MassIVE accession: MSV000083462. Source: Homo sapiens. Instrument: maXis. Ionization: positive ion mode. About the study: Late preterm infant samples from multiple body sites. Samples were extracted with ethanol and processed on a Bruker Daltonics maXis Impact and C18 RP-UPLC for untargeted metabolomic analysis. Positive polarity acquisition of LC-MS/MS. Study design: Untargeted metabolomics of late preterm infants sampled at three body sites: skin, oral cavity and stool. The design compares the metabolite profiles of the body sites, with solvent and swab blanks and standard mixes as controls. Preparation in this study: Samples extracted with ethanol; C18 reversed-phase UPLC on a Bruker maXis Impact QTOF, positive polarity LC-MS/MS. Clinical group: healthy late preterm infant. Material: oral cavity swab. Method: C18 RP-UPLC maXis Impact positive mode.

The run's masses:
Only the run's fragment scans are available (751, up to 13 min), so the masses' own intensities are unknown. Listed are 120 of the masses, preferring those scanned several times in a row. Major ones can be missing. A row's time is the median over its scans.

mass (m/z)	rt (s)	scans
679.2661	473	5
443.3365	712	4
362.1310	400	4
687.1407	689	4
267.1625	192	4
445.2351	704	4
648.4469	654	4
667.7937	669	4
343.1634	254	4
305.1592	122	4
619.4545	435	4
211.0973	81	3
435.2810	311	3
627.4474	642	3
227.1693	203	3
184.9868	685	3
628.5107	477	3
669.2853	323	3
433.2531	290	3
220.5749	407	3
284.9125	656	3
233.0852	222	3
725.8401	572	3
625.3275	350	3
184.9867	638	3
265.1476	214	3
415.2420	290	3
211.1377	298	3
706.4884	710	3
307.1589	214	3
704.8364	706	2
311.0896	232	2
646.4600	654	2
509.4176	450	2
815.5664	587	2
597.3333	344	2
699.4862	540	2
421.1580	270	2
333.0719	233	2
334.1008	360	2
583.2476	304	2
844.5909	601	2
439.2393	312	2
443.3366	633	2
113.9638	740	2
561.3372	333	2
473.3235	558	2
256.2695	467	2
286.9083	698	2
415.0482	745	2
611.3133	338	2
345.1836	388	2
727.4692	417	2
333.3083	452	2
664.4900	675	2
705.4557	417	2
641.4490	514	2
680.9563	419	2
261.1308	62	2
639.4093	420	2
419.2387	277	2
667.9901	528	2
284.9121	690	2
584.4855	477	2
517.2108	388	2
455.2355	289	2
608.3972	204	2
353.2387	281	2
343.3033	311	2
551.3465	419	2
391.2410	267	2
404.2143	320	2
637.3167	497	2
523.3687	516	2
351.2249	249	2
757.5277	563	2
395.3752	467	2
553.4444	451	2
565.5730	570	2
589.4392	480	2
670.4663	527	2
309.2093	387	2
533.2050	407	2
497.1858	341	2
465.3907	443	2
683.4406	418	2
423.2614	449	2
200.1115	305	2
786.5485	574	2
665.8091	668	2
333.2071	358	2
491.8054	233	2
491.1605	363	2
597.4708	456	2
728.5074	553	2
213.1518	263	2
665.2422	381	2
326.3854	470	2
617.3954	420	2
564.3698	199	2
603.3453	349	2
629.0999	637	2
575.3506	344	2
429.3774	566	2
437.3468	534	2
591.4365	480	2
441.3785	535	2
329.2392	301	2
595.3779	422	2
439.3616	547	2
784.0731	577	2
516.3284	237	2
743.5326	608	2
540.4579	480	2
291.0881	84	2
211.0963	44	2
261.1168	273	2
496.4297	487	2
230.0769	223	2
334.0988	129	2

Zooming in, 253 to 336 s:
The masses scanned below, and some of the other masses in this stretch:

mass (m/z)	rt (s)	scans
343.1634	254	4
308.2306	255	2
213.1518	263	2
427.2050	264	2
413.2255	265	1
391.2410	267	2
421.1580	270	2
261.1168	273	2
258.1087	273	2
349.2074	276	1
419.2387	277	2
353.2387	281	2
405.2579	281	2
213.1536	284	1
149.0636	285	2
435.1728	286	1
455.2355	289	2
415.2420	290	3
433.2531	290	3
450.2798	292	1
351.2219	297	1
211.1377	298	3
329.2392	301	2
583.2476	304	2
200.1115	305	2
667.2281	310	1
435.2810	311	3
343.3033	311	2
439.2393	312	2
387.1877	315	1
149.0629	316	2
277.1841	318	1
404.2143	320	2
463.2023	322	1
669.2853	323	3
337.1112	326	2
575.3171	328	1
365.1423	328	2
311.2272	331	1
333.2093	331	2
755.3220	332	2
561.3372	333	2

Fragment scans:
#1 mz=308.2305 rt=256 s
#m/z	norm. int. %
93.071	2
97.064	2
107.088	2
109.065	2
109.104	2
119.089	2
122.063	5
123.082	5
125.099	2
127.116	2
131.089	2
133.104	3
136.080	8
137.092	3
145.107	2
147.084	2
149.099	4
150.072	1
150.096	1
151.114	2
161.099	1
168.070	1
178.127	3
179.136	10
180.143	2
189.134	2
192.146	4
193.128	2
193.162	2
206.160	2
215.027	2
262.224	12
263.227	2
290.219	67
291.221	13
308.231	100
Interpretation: Mass differences fit H2O to 290.219, CH2O2 to 262.224. No confident formula. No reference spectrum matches.

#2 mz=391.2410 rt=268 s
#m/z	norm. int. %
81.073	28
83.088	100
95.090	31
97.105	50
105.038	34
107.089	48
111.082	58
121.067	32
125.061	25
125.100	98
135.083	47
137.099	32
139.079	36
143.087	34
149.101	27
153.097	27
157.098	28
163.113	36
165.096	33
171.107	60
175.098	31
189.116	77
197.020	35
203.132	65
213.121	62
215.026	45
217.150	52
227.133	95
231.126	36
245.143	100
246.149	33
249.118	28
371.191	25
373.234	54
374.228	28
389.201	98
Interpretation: Tentative composition C21H36NaO5+. Another ion of the same compound would help confirm this. Some main peaks are unassigned, so the spectrum may be mixed.

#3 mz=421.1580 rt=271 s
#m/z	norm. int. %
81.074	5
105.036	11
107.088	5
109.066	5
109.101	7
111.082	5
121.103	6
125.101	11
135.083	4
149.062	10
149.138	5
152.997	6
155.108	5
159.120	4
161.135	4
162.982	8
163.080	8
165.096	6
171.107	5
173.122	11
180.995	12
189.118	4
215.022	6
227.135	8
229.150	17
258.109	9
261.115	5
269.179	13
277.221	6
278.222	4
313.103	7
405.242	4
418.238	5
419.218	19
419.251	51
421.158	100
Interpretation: Tentative composition C23H26NaO6+. Another ion of the same compound would help confirm this.

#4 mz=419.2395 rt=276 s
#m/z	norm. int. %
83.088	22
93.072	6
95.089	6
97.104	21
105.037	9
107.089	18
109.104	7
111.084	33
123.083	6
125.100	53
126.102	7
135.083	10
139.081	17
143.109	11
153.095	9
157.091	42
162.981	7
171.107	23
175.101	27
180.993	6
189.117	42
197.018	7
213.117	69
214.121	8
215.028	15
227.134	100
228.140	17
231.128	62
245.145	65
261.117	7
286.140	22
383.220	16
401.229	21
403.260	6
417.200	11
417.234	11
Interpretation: Mass differences fit H2O to 401.229, 2 H2O to 383.220. No confident formula. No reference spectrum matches.

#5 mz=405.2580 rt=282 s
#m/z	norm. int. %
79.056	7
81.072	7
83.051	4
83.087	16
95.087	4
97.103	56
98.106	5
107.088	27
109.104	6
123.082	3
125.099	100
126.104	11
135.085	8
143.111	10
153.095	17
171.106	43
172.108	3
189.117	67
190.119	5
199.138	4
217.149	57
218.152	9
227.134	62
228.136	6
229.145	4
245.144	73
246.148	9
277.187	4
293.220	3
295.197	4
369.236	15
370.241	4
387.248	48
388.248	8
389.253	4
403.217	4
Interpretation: Mass differences fit H2O to 387.248, 2 H2O to 369.236. Small ions: 97.103 C7H13+, 83.087 C6H11+, 79.056 C6H7+. No confident formula. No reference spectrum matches.

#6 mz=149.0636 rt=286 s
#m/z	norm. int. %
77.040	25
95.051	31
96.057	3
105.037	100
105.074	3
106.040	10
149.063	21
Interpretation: Formula candidates: C6H13O2S+, score 0.81. Assuming C6H13O2S+: assigned product ions: 105.037 C4H9OS+, 95.051 C6H7O+. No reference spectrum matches.

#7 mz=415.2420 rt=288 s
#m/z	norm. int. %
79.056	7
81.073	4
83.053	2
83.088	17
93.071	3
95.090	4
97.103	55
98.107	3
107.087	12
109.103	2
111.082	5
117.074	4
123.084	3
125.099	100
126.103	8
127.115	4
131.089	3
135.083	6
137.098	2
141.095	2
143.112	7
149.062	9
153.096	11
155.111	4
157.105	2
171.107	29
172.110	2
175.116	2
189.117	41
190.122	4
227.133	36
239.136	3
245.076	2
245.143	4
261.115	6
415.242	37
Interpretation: Small ions: 107.087 C8H11+, 97.103 C7H13+, 79.056 C6H7+. No confident formula. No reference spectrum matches.

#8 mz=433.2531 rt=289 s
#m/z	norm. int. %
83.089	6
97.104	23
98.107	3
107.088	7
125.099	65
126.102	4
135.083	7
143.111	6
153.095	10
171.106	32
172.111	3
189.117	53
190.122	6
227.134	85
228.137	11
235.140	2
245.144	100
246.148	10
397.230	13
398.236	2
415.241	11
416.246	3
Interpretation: Mass differences fit H2O to 415.241, 2 H2O to 397.230. No confident formula. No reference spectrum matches.

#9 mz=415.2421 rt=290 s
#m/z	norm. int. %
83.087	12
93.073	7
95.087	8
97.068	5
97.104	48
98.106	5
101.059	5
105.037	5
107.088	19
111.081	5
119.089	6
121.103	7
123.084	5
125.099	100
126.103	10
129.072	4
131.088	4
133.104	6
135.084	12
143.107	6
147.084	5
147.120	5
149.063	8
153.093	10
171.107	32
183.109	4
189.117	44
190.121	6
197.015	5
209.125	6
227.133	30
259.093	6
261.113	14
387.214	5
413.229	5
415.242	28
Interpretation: Small ions: 121.103 C9H13+, 95.087 C7H11+, 83.087 C6H11+. No confident formula. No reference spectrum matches.

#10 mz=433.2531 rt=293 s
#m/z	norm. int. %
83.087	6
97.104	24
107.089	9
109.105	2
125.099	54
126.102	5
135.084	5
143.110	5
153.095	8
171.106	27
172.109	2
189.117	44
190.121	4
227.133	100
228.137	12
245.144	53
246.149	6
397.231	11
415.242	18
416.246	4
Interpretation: Mass differences fit H2O to 415.242, 2 H2O to 397.231. Small ions: 83.087 C6H11+. No confident formula. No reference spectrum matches.

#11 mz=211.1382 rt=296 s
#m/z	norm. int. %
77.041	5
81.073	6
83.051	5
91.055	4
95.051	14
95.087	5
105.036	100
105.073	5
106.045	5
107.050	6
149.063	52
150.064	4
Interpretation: No confident formula. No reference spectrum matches.

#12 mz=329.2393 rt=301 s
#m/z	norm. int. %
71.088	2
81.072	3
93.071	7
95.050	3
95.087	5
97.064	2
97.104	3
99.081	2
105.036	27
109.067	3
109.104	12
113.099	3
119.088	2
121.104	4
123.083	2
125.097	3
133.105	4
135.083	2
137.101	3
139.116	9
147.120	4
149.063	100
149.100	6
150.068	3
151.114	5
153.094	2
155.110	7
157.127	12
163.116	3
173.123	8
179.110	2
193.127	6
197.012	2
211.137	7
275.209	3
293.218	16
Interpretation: Mass differences fit 2 H2O to 293.218. Small ions: 95.087 C7H11+, 93.071 C7H9+. No confident formula. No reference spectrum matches.

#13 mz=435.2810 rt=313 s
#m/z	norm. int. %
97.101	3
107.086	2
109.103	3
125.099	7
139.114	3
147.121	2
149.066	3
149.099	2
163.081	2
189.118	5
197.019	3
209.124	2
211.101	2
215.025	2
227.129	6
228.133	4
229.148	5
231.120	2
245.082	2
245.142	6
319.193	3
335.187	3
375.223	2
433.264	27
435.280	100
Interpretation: Small ions: 109.103 C8H13+, 97.101 C7H13+. No confident formula. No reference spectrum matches.

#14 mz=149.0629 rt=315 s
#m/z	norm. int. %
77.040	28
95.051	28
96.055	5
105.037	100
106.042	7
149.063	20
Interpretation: Formula candidates: C6H13O2S+, score 0.53. Assuming C6H13O2S+: fragments: 105.037 C4H9OS+, 95.051 C6H7O+, 77.040 C6H5+. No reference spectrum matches.

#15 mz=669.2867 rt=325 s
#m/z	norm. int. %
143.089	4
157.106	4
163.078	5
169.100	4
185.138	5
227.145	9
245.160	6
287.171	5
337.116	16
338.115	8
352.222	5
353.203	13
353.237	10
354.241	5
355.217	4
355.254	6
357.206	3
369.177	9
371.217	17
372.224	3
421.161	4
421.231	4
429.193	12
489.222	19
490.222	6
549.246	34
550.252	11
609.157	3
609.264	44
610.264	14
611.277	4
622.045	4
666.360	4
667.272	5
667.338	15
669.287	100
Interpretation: Mass differences fit C2H4O2 to 609.264, C6H12O6 to 489.222. No confident formula. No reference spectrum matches.

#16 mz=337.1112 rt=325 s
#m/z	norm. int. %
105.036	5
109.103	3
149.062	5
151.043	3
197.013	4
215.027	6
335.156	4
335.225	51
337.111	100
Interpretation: Tentative composition C20H17O5+. Possibly formed in the source.

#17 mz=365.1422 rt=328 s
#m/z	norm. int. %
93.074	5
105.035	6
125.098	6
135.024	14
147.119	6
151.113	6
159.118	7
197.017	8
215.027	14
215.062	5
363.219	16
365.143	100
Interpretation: Tentative composition C17H26NaO5S+. Another ion of the same compound would help confirm this.

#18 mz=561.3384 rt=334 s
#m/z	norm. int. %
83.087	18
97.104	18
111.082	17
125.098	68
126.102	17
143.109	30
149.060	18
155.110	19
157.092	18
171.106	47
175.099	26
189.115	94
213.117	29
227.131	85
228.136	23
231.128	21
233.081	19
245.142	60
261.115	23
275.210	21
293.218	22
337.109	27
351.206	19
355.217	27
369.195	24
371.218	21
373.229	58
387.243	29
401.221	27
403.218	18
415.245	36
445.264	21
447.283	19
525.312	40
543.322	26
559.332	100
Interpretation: Small ions: 125.098 C8H13O+, 111.082 C7H11O+, 83.087 C6H11+. No confident formula. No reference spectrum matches.

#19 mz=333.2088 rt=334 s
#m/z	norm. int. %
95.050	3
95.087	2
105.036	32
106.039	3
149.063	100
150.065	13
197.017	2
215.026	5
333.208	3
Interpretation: Tentative composition C20H29O4+. A better scan would help confirm this. Some main peaks are unassigned, so the spectrum may be mixed.

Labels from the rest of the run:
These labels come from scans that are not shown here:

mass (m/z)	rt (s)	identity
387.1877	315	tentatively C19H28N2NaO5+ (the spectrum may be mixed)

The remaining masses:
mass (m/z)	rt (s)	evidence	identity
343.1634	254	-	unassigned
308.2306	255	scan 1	unassigned
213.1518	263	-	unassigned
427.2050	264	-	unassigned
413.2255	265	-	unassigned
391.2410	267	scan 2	tentatively C21H36NaO5+ (the spectrum may be mixed)
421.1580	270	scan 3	tentatively C23H26NaO6+
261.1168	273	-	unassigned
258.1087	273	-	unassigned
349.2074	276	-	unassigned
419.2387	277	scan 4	unassigned
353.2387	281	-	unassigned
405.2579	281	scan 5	unassigned
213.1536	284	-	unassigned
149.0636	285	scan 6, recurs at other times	unassigned (perhaps background, or a peak's tail)
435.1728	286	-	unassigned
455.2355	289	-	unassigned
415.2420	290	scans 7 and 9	unassigned
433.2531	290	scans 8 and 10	unassigned
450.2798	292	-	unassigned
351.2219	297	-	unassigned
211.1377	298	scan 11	unassigned
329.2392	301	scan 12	unassigned
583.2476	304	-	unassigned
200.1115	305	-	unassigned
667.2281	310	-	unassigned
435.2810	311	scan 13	unassigned
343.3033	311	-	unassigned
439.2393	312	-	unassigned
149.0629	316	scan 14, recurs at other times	unassigned (perhaps background, or a peak's tail)
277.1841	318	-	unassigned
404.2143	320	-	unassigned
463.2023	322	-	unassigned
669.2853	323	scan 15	unassigned
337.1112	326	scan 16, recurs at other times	tentatively C20H17O5+ (perhaps background, or a peak's tail)
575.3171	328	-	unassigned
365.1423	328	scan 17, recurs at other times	tentatively C17H26NaO5S+ (perhaps background, or a peak's tail)
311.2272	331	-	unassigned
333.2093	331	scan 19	tentatively C20H29O4+ (the spectrum may be mixed)
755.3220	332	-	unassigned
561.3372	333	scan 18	unassigned